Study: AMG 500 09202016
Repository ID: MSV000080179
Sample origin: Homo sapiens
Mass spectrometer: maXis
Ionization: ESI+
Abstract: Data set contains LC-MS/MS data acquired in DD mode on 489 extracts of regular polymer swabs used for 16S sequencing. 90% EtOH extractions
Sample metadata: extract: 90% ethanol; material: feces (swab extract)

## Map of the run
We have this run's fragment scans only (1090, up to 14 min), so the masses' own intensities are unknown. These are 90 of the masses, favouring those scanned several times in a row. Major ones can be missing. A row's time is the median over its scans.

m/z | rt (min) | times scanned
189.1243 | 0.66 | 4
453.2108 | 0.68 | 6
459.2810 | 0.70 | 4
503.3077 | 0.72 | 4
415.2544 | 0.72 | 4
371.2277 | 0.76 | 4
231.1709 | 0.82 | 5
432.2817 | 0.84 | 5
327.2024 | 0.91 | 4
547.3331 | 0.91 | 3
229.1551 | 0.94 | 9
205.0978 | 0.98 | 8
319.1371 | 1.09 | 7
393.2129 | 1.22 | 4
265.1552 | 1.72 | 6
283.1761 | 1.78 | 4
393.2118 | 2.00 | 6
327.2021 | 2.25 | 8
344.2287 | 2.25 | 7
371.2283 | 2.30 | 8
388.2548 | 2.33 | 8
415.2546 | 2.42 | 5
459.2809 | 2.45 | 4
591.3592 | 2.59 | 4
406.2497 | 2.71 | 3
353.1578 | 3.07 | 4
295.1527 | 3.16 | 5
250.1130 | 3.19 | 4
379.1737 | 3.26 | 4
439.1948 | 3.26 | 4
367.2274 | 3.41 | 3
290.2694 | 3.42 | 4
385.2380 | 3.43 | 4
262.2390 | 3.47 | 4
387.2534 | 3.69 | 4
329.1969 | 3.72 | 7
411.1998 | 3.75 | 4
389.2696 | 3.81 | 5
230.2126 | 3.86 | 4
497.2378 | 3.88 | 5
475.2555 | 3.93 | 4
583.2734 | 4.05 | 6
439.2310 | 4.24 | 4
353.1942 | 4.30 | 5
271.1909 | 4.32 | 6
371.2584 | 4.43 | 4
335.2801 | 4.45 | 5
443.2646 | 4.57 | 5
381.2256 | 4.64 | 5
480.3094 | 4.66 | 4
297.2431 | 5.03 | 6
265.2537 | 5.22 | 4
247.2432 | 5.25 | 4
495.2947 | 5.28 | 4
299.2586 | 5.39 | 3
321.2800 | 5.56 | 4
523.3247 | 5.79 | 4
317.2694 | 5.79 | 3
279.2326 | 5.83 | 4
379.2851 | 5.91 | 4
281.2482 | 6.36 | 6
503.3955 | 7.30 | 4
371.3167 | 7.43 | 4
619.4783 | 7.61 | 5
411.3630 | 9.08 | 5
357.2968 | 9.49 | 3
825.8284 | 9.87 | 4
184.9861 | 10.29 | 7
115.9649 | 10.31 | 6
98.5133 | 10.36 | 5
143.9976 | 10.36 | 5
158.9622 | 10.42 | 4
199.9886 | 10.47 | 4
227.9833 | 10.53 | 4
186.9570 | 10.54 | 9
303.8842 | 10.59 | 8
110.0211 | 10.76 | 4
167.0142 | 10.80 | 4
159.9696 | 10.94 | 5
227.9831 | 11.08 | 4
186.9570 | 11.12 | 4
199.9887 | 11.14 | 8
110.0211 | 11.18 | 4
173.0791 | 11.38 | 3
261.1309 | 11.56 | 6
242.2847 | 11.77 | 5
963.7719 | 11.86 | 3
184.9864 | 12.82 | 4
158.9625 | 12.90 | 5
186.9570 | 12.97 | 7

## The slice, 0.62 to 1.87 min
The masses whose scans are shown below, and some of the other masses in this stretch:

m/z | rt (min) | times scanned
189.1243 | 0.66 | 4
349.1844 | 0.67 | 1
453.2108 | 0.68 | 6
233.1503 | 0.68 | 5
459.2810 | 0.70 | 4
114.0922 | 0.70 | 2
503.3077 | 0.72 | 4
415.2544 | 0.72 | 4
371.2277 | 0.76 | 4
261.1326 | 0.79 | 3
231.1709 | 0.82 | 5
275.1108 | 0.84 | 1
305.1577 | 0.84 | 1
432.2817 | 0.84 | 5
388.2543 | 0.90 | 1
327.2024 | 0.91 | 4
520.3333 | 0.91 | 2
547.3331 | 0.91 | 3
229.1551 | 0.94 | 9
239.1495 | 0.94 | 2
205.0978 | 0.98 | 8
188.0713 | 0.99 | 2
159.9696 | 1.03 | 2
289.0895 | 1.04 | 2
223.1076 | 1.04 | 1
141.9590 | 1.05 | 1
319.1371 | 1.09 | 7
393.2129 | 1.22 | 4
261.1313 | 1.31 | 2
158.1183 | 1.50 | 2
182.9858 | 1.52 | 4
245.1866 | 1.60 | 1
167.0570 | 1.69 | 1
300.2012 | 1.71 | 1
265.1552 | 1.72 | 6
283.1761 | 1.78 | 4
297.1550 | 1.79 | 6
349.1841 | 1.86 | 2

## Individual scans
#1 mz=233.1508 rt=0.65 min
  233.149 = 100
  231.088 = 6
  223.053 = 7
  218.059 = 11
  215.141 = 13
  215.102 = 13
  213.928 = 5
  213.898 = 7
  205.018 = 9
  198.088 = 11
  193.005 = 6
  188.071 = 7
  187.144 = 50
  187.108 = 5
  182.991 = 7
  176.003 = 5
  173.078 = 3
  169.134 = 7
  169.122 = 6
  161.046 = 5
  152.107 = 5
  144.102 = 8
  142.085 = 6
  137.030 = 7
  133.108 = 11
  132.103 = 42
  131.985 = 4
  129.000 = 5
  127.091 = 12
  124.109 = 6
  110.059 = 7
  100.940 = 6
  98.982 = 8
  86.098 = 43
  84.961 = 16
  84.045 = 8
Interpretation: Mass differences fit H2O to 215.141, CH2O2 + H2O to 169.134. By mass alone: 169.134 C9H17N2O+, 132.103 C6H14NO2+, 84.045 C4H6NO+. Often a marker: 84.045 (glutamate or glutamine fragment); isomers are possible.

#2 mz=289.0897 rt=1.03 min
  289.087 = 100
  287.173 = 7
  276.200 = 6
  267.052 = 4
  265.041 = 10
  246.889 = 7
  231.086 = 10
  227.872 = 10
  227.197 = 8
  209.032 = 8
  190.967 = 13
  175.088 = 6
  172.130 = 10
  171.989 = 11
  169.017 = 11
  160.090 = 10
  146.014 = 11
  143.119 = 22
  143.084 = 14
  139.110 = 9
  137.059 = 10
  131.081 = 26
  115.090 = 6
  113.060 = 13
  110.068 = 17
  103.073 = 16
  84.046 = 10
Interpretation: By mass alone: 113.060 C6H9O2+.

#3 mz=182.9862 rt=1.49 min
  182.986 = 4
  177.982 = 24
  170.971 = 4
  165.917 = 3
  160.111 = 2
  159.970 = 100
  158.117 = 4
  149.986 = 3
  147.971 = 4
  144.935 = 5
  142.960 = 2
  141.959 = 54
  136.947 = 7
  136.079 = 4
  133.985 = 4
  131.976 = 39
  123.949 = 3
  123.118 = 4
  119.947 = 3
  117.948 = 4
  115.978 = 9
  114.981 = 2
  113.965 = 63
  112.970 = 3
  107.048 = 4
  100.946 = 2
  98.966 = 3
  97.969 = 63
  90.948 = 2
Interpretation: Likely inorganic or metal-containing ion. Estimated probability 0.80.

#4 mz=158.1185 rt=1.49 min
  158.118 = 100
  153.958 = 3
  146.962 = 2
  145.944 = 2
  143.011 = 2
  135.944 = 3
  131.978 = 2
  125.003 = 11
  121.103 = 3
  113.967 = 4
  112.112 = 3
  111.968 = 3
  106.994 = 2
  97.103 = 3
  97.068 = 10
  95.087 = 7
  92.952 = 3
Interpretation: Composition C8H16NO2+; not identified further. This scan alone may not settle the call.

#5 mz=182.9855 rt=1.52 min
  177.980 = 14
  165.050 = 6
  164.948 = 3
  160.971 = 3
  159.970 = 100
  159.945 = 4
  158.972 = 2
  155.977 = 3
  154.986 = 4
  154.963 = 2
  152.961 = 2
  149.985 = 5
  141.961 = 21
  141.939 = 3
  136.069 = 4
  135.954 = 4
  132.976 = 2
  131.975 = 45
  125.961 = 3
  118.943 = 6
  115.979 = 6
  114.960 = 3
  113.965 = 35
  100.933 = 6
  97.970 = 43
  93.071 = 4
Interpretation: Likely inorganic or metal-containing ion. Estimated probability 0.80.

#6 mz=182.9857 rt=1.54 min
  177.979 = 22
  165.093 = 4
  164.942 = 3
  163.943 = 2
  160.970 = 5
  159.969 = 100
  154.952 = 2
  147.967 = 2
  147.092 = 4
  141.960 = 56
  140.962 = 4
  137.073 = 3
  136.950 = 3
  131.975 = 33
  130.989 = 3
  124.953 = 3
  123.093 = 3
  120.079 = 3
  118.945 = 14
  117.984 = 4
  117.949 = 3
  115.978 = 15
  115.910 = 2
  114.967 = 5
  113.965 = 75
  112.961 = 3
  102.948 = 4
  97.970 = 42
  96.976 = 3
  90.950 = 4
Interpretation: Likely inorganic or metal-containing ion. Estimated probability 0.80.

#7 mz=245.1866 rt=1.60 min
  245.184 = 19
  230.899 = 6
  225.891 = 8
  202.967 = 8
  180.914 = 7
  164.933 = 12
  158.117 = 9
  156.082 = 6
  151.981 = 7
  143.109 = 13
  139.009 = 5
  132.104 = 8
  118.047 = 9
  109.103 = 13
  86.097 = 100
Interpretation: Likely formula C12H24N2O3 ([M+H]+, ion C12H25N2O3+). Estimated probability 0.87. Likely class: Carboxylic acids and derivatives.
Structure candidates for C12H24N2O3 [M+H]+, most likely first: Leucylleucine, CC(C)CC(N)C(=O)NC(CC(C)C)C(=O)O: 0.23; H-Leu-Ile-OH, CCC(C)C(NC(=O)C(N)CC(C)C)C(=O)O: 0.08; H-Ile-Leu-OH, CCC(C)C(N)C(=O)NC(CC(C)C)C(=O)O: 0.04; something else: 0.65
Assigned peaks: 86.097 = C5H12N+

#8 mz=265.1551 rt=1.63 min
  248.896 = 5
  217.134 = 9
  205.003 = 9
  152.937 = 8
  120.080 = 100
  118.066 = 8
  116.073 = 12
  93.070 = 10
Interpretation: Ion formula probably C14H21N2O3+.

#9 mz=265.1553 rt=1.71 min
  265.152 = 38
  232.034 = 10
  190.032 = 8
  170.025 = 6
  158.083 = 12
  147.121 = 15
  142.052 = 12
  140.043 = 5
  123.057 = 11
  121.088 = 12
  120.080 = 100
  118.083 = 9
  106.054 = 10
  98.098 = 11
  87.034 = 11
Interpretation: Likely formula C14H20N2O3 ([M+H]+, ion C14H21N2O3+).

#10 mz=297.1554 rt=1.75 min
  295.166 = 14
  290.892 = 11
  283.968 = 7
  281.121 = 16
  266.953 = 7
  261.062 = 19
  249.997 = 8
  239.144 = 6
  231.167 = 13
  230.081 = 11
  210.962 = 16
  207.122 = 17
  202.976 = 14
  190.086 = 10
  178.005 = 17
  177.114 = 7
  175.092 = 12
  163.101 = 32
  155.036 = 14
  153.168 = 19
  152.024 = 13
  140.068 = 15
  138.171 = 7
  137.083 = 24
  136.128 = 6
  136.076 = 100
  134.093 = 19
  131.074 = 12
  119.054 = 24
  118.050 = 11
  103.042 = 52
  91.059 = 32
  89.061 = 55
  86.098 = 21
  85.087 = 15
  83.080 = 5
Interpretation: By mass alone: 136.076 C8H10NO+, 118.050 C4H8NO3+, 89.061 C4H9O2+. Often a marker: 136.076 (tyrosine immonium), 89.061 (polyethylene glycol unit); isomers are possible.

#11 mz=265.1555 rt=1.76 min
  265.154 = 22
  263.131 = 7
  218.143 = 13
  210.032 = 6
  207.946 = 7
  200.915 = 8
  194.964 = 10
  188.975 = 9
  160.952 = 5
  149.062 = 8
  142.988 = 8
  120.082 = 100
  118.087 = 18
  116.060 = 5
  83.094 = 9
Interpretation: Composition C14H21N2O3+; not identified further. This scan alone may not settle the call. Much of the strong signal is not assigned to this ion.

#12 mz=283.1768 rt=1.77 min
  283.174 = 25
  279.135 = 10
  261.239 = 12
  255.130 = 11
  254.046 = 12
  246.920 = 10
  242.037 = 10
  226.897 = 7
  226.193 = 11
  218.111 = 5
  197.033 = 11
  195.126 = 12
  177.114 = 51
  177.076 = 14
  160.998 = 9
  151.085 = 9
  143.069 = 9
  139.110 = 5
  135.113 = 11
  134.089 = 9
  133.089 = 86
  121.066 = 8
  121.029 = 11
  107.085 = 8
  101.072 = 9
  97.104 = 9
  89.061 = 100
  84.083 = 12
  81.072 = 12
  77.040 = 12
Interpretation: Tentatively Hexaethylene glycol, OCCOCCOCCOCCOCCOCCO (C12H26O7, [M+H]+).

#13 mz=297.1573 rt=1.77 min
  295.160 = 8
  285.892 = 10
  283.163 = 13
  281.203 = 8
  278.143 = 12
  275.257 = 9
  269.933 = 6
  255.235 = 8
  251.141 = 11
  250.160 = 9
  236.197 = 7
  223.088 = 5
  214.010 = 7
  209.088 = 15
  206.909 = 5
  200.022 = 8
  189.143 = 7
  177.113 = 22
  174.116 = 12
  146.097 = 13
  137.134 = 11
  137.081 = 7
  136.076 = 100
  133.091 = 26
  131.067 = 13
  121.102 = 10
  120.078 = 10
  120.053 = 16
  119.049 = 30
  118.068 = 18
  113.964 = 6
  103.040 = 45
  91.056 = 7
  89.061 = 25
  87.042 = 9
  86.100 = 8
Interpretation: By mass alone: 146.097 C10H12N+, 137.134 C10H17+, 136.076 C8H10NO+, 121.102 C9H13+, 103.040 C4H7O3+, 89.061 C4H9O2+. Often a marker: 136.076 (tyrosine immonium), 89.061 (polyethylene glycol unit); isomers are possible.

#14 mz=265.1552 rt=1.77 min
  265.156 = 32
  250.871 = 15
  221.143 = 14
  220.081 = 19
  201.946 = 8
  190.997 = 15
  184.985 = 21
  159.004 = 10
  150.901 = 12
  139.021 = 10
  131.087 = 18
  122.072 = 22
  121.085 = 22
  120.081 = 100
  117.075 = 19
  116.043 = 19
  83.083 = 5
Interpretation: Ion formula probably C14H21N2O3+.

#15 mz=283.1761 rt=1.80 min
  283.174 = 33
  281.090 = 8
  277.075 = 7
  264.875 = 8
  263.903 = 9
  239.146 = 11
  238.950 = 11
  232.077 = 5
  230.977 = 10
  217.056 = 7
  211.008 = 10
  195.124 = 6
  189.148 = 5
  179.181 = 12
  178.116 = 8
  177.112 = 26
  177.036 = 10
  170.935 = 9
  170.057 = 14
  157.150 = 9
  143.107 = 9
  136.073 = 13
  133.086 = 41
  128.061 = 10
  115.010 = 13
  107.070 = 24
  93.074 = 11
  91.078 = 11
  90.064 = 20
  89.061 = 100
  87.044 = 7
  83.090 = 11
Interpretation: Tentatively Hexaethylene glycol, OCCOCCOCCOCCOCCOCCO (C12H26O7, [M+H]+). Estimated probability 0.56. Likely class: Organooxygen compounds.
Structure candidates for C12H26O7 [M+H]+, most likely first: Hexaethylene glycol, OCCOCCOCCOCCOCCOCCO: 0.56; something else: 0.44
Assigned peaks: 87.044 = C4H7O2+; 89.061 = C4H9O2+; 107.070 = C4H11O3+; 133.086 = C6H13O3+; 143.107 = C8H15O2+; 177.112 = C8H17O4+; 195.124 = C8H19O5+ loss of C4H8O2; 283.174 = C12H27O7+ (precursor)

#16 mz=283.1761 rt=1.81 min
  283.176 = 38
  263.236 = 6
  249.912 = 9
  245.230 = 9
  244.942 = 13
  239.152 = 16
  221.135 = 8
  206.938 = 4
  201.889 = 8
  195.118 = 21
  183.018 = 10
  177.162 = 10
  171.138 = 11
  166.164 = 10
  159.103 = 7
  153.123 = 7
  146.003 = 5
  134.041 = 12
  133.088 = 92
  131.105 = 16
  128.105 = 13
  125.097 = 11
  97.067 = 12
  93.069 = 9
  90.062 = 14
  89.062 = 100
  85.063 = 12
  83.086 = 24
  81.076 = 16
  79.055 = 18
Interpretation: Ion formula probably C12H27O7+. Much of the strong signal is not assigned to this ion.

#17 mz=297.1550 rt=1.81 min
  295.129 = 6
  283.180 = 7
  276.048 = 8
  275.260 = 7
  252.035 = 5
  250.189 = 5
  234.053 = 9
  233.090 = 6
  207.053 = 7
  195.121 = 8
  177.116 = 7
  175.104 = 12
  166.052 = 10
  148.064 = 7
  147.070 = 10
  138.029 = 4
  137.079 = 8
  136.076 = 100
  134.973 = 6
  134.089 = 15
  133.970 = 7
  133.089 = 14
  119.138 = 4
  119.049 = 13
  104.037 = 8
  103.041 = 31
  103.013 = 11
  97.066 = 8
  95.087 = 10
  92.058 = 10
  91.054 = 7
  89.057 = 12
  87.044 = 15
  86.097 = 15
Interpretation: By mass alone: 136.076 C8H10NO+, 97.066 C6H9O+, 91.054 C7H7+, 87.044 C4H7O2+, 86.097 C5H12N+. Often a marker: 136.076 (tyrosine immonium), 86.097 (leucine or isoleucine immonium); isomers are possible.

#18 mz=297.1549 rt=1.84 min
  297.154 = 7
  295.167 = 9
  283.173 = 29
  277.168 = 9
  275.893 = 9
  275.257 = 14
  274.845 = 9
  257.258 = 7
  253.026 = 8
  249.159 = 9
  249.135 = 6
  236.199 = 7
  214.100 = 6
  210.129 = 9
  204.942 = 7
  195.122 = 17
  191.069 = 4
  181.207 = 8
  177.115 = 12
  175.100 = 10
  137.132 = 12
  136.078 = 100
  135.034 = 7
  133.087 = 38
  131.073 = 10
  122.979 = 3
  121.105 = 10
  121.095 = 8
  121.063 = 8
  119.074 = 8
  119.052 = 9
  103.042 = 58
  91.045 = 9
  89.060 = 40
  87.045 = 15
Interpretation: By mass alone: 133.087 C6H13O3+, 89.060 C4H9O2+, 87.045 C4H7O2+. Often a marker: 133.087 (polyethylene glycol unit), 89.060 (polyethylene glycol unit); isomers are possible.

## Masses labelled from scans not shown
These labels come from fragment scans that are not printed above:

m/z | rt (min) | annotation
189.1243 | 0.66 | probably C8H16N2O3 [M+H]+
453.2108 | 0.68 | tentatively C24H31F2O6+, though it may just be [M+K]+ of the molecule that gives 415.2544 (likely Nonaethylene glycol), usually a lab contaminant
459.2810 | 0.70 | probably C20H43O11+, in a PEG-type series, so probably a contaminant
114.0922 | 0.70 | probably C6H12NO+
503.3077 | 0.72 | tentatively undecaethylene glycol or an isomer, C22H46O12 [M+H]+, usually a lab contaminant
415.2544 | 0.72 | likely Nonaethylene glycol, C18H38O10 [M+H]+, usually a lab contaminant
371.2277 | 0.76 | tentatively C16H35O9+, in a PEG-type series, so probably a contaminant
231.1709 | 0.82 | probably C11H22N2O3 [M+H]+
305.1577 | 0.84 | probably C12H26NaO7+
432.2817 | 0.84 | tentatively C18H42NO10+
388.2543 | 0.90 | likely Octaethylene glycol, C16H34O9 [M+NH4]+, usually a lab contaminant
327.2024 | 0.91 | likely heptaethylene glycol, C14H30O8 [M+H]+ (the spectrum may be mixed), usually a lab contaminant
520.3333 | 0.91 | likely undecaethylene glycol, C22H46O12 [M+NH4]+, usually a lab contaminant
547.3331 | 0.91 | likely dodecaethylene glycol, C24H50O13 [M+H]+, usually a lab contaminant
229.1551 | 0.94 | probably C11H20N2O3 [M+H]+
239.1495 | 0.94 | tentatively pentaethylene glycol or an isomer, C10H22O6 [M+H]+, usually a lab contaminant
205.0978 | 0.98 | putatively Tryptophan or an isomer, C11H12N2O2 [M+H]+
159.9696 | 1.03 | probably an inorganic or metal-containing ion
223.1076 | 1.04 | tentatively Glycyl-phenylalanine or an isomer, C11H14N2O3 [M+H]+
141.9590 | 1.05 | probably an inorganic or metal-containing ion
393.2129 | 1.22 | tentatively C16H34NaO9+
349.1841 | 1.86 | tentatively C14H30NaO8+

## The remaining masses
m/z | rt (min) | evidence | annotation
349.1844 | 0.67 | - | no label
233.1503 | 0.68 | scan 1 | no label
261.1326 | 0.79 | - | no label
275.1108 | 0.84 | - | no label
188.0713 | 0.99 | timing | probably [M+H-NH3]+ of the molecule that gives 205.0978 (putatively Tryptophan or an isomer)
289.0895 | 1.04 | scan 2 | no label
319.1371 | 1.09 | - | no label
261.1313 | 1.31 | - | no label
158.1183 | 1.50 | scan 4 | probably C8H16NO2+
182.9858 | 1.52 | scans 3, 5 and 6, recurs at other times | probably an inorganic or metal-containing ion (perhaps background, or a peak's tail)
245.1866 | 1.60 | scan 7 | probably C12H24N2O3 [M+H]+
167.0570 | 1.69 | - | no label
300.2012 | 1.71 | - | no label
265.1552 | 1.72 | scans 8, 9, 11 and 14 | probably C14H20N2O3 [M+H]+
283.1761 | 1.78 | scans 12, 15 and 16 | tentatively Hexaethylene glycol, C12H26O7 [M+H]+, usually a lab contaminant
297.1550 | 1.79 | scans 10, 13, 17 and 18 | no label

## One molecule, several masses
- At 0.98 min, 2 masses probably come from one molecule, putatively Tryptophan or an isomer (C11H12N2O2): 205.0978 [M+H]+ and 188.0713 [M+H-NH3]+.